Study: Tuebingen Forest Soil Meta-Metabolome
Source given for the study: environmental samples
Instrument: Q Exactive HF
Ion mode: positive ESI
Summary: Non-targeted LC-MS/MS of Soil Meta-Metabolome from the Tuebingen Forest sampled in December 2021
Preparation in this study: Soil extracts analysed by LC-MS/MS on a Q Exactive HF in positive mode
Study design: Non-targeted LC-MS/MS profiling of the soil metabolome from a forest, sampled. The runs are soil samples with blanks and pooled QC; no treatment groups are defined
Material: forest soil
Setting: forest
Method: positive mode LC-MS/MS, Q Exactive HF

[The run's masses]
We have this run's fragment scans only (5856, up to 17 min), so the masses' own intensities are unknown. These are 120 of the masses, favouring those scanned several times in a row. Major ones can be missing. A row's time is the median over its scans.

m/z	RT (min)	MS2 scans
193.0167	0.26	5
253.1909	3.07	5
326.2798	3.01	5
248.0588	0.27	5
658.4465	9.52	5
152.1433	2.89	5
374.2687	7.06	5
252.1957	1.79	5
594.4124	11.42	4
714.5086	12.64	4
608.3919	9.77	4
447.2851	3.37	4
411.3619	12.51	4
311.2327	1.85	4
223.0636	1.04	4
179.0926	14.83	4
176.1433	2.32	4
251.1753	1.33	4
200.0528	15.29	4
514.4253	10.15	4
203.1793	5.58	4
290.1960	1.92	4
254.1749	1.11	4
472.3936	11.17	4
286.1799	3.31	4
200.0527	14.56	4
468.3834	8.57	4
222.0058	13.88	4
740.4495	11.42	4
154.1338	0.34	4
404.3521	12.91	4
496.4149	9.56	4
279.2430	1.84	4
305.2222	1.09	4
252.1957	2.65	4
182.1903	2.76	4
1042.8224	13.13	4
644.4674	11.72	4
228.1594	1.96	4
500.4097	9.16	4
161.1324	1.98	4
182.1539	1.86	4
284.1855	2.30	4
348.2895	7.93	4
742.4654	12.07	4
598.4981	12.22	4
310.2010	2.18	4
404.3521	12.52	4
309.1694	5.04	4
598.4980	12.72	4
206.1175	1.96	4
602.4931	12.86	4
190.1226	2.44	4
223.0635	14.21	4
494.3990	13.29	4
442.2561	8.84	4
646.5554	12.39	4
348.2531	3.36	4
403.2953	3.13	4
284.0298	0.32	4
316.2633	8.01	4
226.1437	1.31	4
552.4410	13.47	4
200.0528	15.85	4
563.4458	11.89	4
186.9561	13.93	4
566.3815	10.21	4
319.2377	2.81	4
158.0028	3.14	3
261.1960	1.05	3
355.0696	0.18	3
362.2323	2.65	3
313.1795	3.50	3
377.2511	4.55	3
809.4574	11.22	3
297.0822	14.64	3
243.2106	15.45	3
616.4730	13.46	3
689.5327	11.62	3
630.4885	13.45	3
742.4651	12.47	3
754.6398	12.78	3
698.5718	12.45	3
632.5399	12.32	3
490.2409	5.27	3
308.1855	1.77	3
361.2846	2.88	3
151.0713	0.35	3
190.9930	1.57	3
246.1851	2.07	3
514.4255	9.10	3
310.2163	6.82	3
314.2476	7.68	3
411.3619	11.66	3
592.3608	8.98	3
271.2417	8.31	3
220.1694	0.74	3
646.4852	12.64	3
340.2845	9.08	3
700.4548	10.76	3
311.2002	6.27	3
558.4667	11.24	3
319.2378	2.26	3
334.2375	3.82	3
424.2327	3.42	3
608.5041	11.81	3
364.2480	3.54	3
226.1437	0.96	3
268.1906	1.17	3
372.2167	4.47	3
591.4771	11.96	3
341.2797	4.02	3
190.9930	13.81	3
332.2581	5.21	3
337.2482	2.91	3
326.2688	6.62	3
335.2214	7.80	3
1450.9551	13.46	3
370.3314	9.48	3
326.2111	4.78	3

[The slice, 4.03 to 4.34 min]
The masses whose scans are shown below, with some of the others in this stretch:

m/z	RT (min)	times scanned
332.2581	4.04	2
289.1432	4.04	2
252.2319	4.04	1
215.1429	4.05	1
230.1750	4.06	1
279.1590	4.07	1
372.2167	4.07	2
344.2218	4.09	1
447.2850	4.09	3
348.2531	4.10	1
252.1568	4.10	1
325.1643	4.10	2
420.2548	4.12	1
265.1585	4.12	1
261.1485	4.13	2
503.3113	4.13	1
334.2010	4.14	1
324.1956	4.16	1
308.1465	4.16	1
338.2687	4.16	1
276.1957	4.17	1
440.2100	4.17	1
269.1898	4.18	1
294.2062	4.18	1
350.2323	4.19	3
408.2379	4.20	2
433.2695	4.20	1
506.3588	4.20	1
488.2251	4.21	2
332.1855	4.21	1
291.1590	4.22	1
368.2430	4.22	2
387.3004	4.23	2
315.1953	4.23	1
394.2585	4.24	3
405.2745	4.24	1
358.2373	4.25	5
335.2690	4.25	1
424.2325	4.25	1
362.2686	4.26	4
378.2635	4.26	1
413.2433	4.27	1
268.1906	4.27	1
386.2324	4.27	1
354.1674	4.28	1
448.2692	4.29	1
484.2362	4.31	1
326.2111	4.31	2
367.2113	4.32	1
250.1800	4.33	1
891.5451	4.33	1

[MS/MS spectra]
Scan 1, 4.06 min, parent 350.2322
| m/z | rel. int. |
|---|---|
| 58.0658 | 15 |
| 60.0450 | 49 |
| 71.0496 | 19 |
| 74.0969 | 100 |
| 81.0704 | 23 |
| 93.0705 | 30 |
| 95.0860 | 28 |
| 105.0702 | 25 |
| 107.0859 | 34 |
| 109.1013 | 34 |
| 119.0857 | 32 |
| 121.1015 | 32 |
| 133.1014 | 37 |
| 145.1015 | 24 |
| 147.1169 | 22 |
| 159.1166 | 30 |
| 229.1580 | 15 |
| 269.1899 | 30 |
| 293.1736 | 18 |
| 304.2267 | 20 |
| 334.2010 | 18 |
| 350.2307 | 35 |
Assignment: Composition C20H32NO4+; not identified further.
Assigned peaks:
350.2307 precursor
334.2010 C19H28NO4+ (CH4 lost)
304.2267 C19H30NO2+ (CH2O2 lost)
269.1899 C19H25O+
229.1580 C16H21O+
119.0857 C9H11+
109.1013 C8H13+
107.0859 C8H11+
105.0702 C8H9+
95.0860 C7H11+
93.0705 C7H9+
81.0704 C6H9+
71.0496 C4H7O+

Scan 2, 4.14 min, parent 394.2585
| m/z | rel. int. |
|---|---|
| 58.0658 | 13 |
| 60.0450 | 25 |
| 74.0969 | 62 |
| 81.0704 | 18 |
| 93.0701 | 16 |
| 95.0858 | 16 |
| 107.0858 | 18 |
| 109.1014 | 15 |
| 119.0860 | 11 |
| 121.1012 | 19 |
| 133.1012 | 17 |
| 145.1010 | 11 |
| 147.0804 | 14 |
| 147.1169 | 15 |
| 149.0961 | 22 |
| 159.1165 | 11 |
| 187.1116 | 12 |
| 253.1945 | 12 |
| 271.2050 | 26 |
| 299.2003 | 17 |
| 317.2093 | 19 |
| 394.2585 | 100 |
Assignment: Composition C22H36NO5+; not identified further. Class: Prenol lipids.
Assigned peaks:
394.2585 precursor
299.2003 C20H27O2+
271.2050 C19H27O+
253.1945 C19H25+
187.1116 C13H15O+
149.0961 C10H13O+
147.0804 C10H11O+
119.0860 C9H11+
109.1014 C8H13+
107.0858 C8H11+
95.0858 C7H11+
93.0701 C7H9+
81.0704 C6H9+
74.0969 C4H12N+
60.0450 C2H6NO+
58.0658 C3H8N+

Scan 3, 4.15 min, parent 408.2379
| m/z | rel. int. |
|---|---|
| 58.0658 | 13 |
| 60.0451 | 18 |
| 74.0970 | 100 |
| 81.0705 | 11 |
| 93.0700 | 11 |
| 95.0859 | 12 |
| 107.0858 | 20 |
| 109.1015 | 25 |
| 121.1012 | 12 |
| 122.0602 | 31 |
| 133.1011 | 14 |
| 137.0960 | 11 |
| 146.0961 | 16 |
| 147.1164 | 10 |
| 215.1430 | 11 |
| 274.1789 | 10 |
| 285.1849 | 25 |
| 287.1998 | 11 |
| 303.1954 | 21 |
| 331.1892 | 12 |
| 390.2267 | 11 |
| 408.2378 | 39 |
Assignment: Composition C22H34NO6+; not identified further.
Assigned peaks:
408.2378 precursor
303.1954 C19H27O3+
285.1849 C19H25O2+
215.1430 C15H19O+
146.0961 C10H12N+
137.0960 C9H13O+
122.0602 C7H8NO+
109.1015 C8H13+
107.0858 C8H11+
95.0859 C7H11+
93.0700 C7H9+
81.0705 C6H9+
74.0970 C4H12N+
60.0451 C2H6NO+
58.0658 C3H8N+

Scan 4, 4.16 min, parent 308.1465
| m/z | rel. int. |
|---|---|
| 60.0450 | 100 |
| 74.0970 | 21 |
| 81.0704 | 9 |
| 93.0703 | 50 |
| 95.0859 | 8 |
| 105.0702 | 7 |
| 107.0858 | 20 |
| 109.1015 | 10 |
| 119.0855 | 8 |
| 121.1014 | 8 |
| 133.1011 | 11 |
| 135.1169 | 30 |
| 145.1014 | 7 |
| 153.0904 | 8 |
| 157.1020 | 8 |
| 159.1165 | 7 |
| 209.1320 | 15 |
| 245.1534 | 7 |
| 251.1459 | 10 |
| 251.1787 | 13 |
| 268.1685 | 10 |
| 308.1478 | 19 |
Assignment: Small ions: 119.0855 C9H11+, 109.1015 C8H13+, 107.0858 C8H11+, 105.0702 C8H9+, 95.0859 C7H11+, 93.0703 C7H9+, 81.0704 C6H9+, 74.0970 C4H12N+. Formula: undetermined. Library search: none.

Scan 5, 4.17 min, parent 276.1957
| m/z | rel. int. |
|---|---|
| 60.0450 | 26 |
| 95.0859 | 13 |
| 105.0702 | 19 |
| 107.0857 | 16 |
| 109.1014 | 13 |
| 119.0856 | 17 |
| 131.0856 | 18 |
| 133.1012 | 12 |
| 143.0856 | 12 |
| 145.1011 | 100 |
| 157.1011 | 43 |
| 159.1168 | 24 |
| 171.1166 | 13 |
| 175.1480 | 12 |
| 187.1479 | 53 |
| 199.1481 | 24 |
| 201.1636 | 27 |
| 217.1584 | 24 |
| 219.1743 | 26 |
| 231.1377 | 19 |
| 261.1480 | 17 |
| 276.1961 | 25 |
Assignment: Composition C17H26NO2+; not identified further.
Assigned peaks:
276.1961 precursor
231.1377 C15H19O2+ (C2H7N lost)
219.1743 C15H23O+ (C2H3NO lost)
217.1584 C15H21O+ (C2H5NO lost)
201.1636 C15H21+ (C2H5NO2 lost)
199.1481 C15H19+ (C2H7NO2 lost)
187.1479 C14H19+ (C3H7NO2 lost)
175.1480 C13H19+
143.0856 C11H11+
119.0856 C9H11+
109.1014 C8H13+
107.0857 C8H11+
105.0702 C8H9+
95.0859 C7H11+
60.0450 C2H6NO+

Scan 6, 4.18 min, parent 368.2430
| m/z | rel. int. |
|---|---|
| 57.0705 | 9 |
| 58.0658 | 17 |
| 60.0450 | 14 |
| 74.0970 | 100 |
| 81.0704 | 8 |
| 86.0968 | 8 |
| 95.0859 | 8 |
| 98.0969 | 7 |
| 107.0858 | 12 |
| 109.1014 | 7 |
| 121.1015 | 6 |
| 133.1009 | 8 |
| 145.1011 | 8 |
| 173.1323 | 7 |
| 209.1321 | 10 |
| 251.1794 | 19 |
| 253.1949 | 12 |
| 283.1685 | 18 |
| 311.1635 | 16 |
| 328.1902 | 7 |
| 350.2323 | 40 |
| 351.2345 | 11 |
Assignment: Composition C20H34NO5+; not identified further.
Assigned peaks:
350.2323 C20H32NO4+ (H2O lost)
253.1949 C19H25+
251.1794 C19H23+
109.1014 C8H13+
107.0858 C8H11+
95.0859 C7H11+
81.0704 C6H9+
57.0705 C4H9+

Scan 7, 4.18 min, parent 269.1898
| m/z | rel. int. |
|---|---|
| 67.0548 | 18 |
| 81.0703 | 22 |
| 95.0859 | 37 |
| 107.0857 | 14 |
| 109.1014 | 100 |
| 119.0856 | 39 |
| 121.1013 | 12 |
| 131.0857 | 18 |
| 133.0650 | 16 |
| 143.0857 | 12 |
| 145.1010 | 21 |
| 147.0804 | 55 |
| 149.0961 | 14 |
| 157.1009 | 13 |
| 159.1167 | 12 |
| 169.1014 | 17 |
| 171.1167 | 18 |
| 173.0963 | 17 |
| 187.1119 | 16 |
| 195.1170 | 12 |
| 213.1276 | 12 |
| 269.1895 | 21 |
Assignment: Composition C19H25O+; not identified further. May be an in-source fragment.
Assigned peaks:
269.1895 precursor
213.1276 C15H17O+ (C4H8 lost)
195.1170 C15H15+ (C4H10O lost)
187.1119 C13H15O+ (C6H10 lost)
173.0963 C12H13O+ (C7H12 lost)
169.1014 C13H13+
149.0961 C10H13O+
147.0804 C10H11O+
143.0857 C11H11+
133.0650 C9H9O+
119.0856 C9H11+
109.1014 C8H13+
107.0857 C8H11+
95.0859 C7H11+
81.0703 C6H9+
67.0548 C5H7+

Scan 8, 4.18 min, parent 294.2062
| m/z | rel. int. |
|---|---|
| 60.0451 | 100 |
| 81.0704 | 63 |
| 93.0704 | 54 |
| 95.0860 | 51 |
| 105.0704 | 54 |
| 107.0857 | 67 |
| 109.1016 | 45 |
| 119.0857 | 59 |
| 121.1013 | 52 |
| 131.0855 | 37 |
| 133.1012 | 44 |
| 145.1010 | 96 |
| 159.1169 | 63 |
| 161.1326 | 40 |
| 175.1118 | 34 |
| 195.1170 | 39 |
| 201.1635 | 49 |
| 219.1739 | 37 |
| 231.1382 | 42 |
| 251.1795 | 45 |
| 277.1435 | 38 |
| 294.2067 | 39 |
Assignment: Composition C17H28NO3+; not identified further.
Assigned peaks:
294.2067 precursor
231.1382 C15H19O2+
219.1739 C15H23O+ (C2H5NO2 lost)
201.1635 C15H21+ (C2H7NO3 lost)
195.1170 C15H15+
175.1118 C12H15O+
119.0857 C9H11+
109.1016 C8H13+
107.0857 C8H11+
105.0704 C8H9+
95.0860 C7H11+
93.0704 C7H9+
81.0704 C6H9+
60.0451 C2H6NO+

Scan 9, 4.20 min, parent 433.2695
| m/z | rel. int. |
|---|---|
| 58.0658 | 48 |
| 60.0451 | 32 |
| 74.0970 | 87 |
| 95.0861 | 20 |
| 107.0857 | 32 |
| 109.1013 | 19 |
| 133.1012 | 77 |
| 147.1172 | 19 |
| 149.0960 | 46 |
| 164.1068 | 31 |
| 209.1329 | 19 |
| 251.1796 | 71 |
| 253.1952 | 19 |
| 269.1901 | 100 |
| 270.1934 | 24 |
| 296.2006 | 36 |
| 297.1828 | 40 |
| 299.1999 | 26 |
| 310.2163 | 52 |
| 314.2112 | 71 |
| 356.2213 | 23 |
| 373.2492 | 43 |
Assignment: Best ion formula, uncertain: C24H37N2O5+.
Assigned peaks:
373.2492 C22H33N2O3+ (C2H4O2 lost)
356.2213 C22H30NO3+ (C2H7NO2 lost)
314.2112 C20H28NO2+
310.2163 C21H28NO+
299.1999 C20H27O2+
296.2006 C20H26NO+
269.1901 C19H25O+
253.1952 C19H25+
251.1796 C19H23+
209.1329 C16H17+
164.1068 C10H14NO+
149.0960 C10H13O+
109.1013 C8H13+
107.0857 C8H11+
95.0861 C7H11+
74.0970 C4H12N+
60.0451 C2H6NO+
58.0658 C3H8N+

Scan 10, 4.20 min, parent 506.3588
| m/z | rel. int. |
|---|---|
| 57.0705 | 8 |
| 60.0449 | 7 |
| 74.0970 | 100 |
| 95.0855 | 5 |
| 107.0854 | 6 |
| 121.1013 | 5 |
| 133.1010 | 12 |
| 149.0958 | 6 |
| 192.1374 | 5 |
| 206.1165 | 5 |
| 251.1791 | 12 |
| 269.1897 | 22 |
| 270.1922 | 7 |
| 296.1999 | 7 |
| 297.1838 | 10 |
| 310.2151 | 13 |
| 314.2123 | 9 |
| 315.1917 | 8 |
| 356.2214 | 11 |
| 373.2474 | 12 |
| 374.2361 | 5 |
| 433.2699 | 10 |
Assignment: Small ions: 149.0958 C10H13O+, 107.0854 C8H11+, 74.0970 C4H12N+, 60.0449 C2H6NO+. Formula: undetermined. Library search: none.

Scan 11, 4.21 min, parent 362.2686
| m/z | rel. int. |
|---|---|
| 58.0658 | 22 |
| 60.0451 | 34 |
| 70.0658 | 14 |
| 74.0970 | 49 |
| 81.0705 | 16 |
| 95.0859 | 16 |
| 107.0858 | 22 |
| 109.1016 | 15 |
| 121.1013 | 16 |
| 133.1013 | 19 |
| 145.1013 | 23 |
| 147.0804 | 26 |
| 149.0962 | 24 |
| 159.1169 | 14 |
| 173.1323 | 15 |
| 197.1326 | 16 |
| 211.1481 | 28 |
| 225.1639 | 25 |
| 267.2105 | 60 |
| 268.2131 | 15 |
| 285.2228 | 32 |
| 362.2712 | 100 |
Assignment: Composition C22H36NO3+; not identified further.
Assigned peaks:
362.2712 precursor
267.2105 C20H27+
197.1326 C15H17+
149.0962 C10H13O+
147.0804 C10H11O+
109.1016 C8H13+
107.0858 C8H11+
95.0859 C7H11+
81.0705 C6H9+

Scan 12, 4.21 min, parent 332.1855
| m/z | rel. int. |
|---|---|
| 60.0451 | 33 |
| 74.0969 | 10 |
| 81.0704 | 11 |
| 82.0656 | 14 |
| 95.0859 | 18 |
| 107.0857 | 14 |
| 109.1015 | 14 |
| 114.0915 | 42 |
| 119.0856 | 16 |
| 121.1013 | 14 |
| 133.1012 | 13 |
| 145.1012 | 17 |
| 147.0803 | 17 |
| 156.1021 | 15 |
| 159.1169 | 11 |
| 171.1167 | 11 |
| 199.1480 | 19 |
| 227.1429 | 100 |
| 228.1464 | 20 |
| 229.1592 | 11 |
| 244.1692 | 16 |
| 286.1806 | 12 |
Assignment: Composition C19H26NO4+; not identified further.
Assigned peaks:
286.1806 C18H24NO2+ (CH2O2 lost)
244.1692 C16H22NO+ (C3H4O3 lost)
229.1592 C16H21O+
227.1429 C16H19O+
199.1480 C15H19+
156.1021 C8H14NO2+
147.0803 C10H11O+
119.0856 C9H11+
114.0915 C6H12NO+
109.1015 C8H13+
107.0857 C8H11+
95.0859 C7H11+
82.0656 C5H8N+
81.0704 C6H9+
74.0969 C4H12N+
60.0451 C2H6NO+

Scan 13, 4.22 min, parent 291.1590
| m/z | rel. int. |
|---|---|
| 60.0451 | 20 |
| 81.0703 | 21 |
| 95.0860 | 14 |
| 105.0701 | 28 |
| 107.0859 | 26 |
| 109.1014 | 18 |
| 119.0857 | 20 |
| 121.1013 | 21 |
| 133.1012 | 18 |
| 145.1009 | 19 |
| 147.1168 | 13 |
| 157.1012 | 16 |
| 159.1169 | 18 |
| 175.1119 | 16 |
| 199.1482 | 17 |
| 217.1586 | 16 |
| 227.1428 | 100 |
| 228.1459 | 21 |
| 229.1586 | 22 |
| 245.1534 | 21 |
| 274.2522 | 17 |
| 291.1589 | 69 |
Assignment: Ion C17H23O4+, likely [M+H]+ of C17H22O4; structure open.
Assigned peaks:
291.1589 precursor
245.1534 C16H21O2+ (CH2O2 lost)
229.1586 C16H21O+ (CH2O3 lost)
227.1428 C16H19O+ (CH2O2 + H2O lost)
217.1586 C15H21O+ (C2H2O3 lost)
199.1482 C15H19+ (C2H4O4 lost)
175.1119 C12H15O+
119.0857 C9H11+
109.1014 C8H13+
107.0859 C8H11+
105.0701 C8H9+
95.0860 C7H11+
81.0703 C6H9+

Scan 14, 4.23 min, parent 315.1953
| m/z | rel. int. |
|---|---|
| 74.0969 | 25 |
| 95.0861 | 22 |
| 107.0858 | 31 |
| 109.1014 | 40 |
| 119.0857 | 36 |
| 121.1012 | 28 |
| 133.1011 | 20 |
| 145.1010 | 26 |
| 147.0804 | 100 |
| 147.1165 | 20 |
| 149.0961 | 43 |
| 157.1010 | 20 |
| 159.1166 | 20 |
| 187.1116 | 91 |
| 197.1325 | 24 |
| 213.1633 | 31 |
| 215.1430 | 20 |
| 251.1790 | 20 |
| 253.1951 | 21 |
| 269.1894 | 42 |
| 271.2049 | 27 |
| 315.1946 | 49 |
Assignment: Composition C20H27O3+; not identified further.
Assigned peaks:
315.1946 precursor
269.1894 C19H25O+ (CH2O2 lost)
253.1951 C19H25+ (CH2O3 lost)
251.1790 C19H23+ (CH2O2 + H2O lost)
215.1430 C15H19O+
213.1633 C16H21+
197.1325 C15H17+
187.1116 C13H15O+
149.0961 C10H13O+
147.0804 C10H11O+
119.0857 C9H11+
109.1014 C8H13+
107.0858 C8H11+
95.0861 C7H11+

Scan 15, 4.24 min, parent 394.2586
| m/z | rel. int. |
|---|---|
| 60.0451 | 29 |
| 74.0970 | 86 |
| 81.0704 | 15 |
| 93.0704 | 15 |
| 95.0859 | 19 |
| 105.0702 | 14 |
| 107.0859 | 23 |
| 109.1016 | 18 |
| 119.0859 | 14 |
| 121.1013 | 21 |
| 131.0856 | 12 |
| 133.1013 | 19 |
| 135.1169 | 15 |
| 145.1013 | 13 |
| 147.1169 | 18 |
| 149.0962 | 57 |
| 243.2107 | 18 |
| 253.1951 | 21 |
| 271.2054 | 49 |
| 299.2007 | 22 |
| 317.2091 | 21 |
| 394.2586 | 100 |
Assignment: Composition C22H36NO5+; not identified further.
Assigned peaks:
394.2586 precursor
299.2007 C20H27O2+
271.2054 C19H27O+
253.1951 C19H25+
243.2107 C18H27+
149.0962 C10H13O+
119.0859 C9H11+
109.1016 C8H13+
107.0859 C8H11+
105.0702 C8H9+
95.0859 C7H11+
93.0704 C7H9+
81.0704 C6H9+
74.0970 C4H12N+
60.0451 C2H6NO+

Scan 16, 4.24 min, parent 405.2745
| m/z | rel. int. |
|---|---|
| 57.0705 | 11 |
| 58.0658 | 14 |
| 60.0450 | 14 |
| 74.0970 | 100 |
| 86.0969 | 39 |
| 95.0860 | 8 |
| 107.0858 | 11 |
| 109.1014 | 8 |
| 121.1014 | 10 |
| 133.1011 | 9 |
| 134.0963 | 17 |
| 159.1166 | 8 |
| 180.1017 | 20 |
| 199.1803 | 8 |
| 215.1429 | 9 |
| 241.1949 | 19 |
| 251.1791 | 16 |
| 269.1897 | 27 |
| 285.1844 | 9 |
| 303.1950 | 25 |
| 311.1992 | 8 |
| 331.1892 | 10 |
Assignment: Ion C23H37N2O4+, likely [M+H]+ of C23H36N2O4; structure open.
Assigned peaks:
303.1950 C19H27O3+
285.1844 C19H25O2+
269.1897 C19H25O+
241.1949 C18H25+
215.1429 C15H19O+
199.1803 C11H23N2O+
180.1017 C10H14NO2+
134.0963 C9H12N+
109.1014 C8H13+
107.0858 C8H11+
95.0860 C7H11+
86.0969 C5H12N+
74.0970 C4H12N+
60.0450 C2H6NO+
58.0658 C3H8N+
57.0705 C4H9+

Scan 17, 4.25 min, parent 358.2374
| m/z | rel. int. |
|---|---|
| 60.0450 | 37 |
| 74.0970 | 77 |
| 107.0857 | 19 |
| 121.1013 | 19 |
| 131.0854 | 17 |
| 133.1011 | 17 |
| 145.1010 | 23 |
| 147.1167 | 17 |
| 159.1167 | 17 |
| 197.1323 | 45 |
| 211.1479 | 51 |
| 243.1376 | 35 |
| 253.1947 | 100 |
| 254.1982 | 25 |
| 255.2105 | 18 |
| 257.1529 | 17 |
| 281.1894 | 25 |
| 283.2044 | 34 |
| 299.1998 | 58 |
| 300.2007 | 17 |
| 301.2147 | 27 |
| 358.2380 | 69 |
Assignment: Composition C22H32NO3+; not identified further. Class: Prenol lipids.
Assigned peaks:
358.2380 precursor
281.1894 C20H25O+ (C2H7NO2 lost)
257.1529 C17H21O2+
255.2105 C19H27+
253.1947 C19H25+
243.1376 C16H19O2+
211.1479 C16H19+
197.1323 C15H17+
107.0857 C8H11+
74.0970 C4H12N+
60.0450 C2H6NO+

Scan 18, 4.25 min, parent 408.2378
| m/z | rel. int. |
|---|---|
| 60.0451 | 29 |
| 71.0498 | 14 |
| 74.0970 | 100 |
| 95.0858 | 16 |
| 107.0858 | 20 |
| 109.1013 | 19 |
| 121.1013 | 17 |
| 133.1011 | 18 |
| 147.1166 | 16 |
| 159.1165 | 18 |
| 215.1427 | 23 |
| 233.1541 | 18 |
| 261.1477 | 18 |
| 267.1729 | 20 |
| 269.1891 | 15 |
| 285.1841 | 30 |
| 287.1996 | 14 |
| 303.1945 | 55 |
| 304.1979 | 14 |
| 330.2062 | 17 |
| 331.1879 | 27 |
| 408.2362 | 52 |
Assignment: Composition C22H34NO6+; not identified further.
Assigned peaks:
408.2362 precursor
330.2062 C20H28NO3+ (C2H6O3 lost)
233.1541 C15H21O2+
215.1427 C15H19O+
109.1013 C8H13+
107.0858 C8H11+
95.0858 C7H11+
74.0970 C4H12N+
71.0498 C4H7O+
60.0451 C2H6NO+

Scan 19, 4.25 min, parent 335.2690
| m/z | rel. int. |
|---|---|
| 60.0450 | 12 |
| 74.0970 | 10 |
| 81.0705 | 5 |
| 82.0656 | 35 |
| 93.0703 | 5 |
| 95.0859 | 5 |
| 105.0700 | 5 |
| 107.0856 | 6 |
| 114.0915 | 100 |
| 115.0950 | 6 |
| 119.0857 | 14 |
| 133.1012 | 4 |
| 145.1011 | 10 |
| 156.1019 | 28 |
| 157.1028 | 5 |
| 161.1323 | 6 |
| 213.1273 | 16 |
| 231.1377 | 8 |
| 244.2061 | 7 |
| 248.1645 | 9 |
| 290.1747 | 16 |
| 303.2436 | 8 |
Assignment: Best ion formula, uncertain: C20H35N2O2+.
Assigned peaks:
303.2436 C19H31N2O+ (CH4O lost)
248.1645 C15H22NO2+ (C5H13N lost)
244.2061 C17H26N+ (C3H9NO2 lost)
156.1019 C8H14NO2+
119.0857 C9H11+
114.0915 C6H12NO+
107.0856 C8H11+
105.0700 C8H9+
95.0859 C7H11+
93.0703 C7H9+
82.0656 C5H8N+
81.0705 C6H9+
74.0970 C4H12N+
60.0450 C2H6NO+

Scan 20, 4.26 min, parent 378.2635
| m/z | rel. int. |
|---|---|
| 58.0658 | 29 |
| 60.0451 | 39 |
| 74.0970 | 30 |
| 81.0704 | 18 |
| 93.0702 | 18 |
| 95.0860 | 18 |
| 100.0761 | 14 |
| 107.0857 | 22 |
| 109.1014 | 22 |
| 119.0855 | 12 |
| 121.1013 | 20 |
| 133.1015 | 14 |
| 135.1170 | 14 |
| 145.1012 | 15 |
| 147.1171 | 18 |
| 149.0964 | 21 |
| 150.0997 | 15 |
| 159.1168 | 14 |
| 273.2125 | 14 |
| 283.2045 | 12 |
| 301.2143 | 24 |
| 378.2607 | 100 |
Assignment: Small ions: 149.0964 C10H13O+, 119.0855 C9H11+, 109.1014 C8H13+, 107.0857 C8H11+, 100.0761 C5H10NO+, 95.0860 C7H11+, 93.0702 C7H9+, 81.0704 C6H9+. Formula: undetermined. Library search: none.

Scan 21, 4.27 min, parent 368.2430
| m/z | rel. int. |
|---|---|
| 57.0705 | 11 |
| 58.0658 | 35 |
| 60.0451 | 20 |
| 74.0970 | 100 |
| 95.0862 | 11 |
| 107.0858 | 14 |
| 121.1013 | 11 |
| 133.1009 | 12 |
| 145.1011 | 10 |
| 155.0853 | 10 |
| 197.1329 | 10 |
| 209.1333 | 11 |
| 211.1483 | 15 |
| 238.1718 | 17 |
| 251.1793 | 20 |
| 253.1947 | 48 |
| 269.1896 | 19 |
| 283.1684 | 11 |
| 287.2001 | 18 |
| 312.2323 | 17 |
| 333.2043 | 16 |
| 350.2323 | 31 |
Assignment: Composition C20H34NO5+; not identified further.
Assigned peaks:
350.2323 C20H32NO4+ (H2O lost)
287.2001 C19H27O2+
269.1896 C19H25O+
253.1947 C19H25+
251.1793 C19H23+
238.1718 C18H22+•
197.1329 C15H17+
155.0853 C12H11+
107.0858 C8H11+
95.0862 C7H11+
57.0705 C4H9+

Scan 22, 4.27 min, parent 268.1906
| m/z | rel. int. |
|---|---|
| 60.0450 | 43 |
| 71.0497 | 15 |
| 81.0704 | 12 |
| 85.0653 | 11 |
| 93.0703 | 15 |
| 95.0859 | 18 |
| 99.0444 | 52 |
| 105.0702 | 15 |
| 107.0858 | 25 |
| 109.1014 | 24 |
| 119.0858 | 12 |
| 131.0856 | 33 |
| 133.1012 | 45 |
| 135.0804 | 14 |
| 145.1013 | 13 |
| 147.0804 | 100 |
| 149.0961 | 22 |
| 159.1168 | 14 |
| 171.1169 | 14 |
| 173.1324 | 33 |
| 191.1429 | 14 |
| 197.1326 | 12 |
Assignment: Composition C15H26NO3+; not identified further.
Assigned peaks:
197.1326 C15H17+
191.1429 C13H19O+ (C2H7NO2 lost)
149.0961 C10H13O+
147.0804 C10H11O+
135.0804 C9H11O+
119.0858 C9H11+
109.1014 C8H13+
107.0858 C8H11+
105.0702 C8H9+
99.0444 C5H7O2+
95.0859 C7H11+
93.0703 C7H9+
85.0653 C5H9O+
81.0704 C6H9+
71.0497 C4H7O+

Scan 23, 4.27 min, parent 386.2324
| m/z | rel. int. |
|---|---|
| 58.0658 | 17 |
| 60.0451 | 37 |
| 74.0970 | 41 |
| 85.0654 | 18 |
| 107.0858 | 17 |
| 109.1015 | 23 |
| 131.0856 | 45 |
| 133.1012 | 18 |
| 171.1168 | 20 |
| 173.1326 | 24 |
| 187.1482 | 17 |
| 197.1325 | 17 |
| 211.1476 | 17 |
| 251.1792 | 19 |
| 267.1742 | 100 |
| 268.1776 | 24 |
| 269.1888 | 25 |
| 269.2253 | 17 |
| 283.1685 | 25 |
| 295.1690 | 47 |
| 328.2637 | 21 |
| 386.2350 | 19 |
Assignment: Best ion formula, uncertain: C23H32NO4+.
Assigned peaks:
386.2350 precursor
295.1690 C20H23O2+ (C3H9NO2 lost)
267.1742 C19H23O+
251.1792 C19H23+
211.1476 C16H19+
197.1325 C15H17+
187.1482 C14H19+
109.1015 C8H13+
107.0858 C8H11+
85.0654 C5H9O+
74.0970 C4H12N+
60.0451 C2H6NO+
58.0658 C3H8N+

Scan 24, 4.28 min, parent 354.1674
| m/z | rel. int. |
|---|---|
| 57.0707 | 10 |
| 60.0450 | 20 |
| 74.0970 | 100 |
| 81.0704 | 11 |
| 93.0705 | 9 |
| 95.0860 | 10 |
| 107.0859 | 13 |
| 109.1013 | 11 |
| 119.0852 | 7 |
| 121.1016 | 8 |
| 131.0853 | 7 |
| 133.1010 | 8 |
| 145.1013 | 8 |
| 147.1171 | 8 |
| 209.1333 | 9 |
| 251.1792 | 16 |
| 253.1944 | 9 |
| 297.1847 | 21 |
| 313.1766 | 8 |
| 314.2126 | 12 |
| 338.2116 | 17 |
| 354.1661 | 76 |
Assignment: Composition C19H25NNaO4+; not identified further. This ion alone may not settle the call.
Assigned peaks:
354.1661 precursor
209.1333 C16H17+
119.0852 C9H11+
109.1013 C8H13+
107.0859 C8H11+
95.0860 C7H11+
93.0705 C7H9+
81.0704 C6H9+
74.0970 C4H12N+
60.0450 C2H6NO+
57.0707 C4H9+

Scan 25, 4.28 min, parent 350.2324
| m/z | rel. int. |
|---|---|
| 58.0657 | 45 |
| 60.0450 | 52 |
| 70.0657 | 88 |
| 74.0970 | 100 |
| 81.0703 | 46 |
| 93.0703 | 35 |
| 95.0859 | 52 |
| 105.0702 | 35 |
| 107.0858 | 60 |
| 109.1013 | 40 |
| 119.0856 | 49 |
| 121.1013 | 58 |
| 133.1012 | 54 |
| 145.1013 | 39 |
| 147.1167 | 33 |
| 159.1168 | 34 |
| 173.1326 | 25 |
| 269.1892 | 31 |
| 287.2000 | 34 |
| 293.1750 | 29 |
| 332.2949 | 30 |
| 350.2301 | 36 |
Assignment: Composition C20H32NO4+; not identified further.
Assigned peaks:
350.2301 precursor
293.1750 C17H25O4+ (C3H7N lost)
287.2000 C19H27O2+ (CH5NO2 lost)
119.0856 C9H11+
109.1013 C8H13+
107.0858 C8H11+
105.0702 C8H9+
95.0859 C7H11+
93.0703 C7H9+
81.0703 C6H9+

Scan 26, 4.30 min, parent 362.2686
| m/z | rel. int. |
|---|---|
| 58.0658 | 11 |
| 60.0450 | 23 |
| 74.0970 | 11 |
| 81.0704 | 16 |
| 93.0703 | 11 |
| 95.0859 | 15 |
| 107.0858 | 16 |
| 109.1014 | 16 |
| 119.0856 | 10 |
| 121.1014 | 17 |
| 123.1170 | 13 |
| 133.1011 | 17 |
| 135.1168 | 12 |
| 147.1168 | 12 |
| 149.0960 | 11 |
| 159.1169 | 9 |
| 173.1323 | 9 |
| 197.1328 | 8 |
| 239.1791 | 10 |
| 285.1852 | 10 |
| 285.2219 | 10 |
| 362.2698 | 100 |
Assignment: Composition C22H36NO3+; not identified further.
Assigned peaks:
362.2698 precursor
285.2219 C20H29O+ (C2H7NO2 lost)
285.1852 C19H25O2+
197.1328 C15H17+
149.0960 C10H13O+
119.0856 C9H11+
109.1014 C8H13+
107.0858 C8H11+
95.0859 C7H11+
93.0703 C7H9+
81.0704 C6H9+
74.0970 C4H12N+
60.0450 C2H6NO+
58.0658 C3H8N+

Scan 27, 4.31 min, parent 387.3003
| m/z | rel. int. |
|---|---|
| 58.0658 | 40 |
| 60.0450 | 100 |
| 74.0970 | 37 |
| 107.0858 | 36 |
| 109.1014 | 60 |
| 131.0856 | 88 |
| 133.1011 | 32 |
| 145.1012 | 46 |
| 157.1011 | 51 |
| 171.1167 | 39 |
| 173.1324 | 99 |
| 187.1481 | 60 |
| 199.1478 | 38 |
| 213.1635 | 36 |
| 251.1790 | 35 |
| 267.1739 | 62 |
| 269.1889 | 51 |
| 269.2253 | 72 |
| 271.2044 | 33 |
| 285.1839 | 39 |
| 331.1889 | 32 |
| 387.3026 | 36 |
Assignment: Small ions: 109.1014 C8H13+, 107.0858 C8H11+, 74.0970 C4H12N+. Formula: undetermined. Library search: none.

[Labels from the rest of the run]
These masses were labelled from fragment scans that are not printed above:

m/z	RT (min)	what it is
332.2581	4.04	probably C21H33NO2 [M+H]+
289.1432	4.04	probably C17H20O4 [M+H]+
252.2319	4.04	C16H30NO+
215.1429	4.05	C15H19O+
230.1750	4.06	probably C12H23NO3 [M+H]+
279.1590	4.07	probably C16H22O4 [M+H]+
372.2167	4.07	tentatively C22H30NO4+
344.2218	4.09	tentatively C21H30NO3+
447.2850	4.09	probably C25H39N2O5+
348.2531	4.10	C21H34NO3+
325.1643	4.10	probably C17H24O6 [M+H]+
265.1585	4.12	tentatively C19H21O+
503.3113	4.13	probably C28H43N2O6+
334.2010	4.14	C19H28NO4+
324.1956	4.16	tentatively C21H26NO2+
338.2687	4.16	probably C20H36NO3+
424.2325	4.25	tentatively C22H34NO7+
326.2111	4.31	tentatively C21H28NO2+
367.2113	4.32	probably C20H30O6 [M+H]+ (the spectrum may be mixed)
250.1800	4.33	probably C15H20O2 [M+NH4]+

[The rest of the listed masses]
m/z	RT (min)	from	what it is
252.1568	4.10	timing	probably [M+Na]+ of the molecule that gives 230.1750 (C12H23NO3)
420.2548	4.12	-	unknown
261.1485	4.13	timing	probably [M+H-H2O]+ of the molecule that gives 279.1590 (C16H22O4)
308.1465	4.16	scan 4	unknown
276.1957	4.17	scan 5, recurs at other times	C17H26NO2+ (perhaps background, or a peak's tail)
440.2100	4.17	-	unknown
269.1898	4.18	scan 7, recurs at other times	C19H25O+ (perhaps background, or a peak's tail)
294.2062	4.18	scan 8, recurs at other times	C17H28NO3+ (perhaps background, or a peak's tail)
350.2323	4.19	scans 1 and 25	C20H32NO4+
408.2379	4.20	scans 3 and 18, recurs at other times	C22H34NO6+ (perhaps background, or a peak's tail)
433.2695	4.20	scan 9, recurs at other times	tentatively C24H37N2O5+ (perhaps background, or a peak's tail)
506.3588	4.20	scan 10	unknown
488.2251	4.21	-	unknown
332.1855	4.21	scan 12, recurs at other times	C19H26NO4+ (perhaps background, or a peak's tail)
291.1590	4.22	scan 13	probably C17H22O4 [M+H]+
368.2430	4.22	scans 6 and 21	C20H34NO5+
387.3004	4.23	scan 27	unknown
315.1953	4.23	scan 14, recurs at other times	C20H27O3+ (perhaps background, or a peak's tail)
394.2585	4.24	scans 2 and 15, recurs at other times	C22H36NO5+ (perhaps background, or a peak's tail)
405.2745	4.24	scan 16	probably C23H36N2O4 [M+H]+
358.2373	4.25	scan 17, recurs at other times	C22H32NO3+ (perhaps background, or a peak's tail)
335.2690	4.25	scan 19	tentatively C20H35N2O2+
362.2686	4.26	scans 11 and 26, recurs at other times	C22H36NO3+ (perhaps background, or a peak's tail)
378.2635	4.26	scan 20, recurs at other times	unknown (perhaps background, or a peak's tail)
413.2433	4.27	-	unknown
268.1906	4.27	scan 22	C15H26NO3+
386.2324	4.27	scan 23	tentatively C23H32NO4+
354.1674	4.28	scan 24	probably C19H25NNaO4+
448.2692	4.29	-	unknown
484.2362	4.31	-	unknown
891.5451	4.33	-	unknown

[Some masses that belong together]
- At 4.06 min, 2 masses probably come from one molecule, C12H23NO3: 230.1750 [M+H]+ and 252.1568 [M+Na]+.
- At 4.07 min, 2 masses probably come from one molecule, C16H22O4: 279.1590 [M+H]+ and 261.1485 [M+H-H2O]+.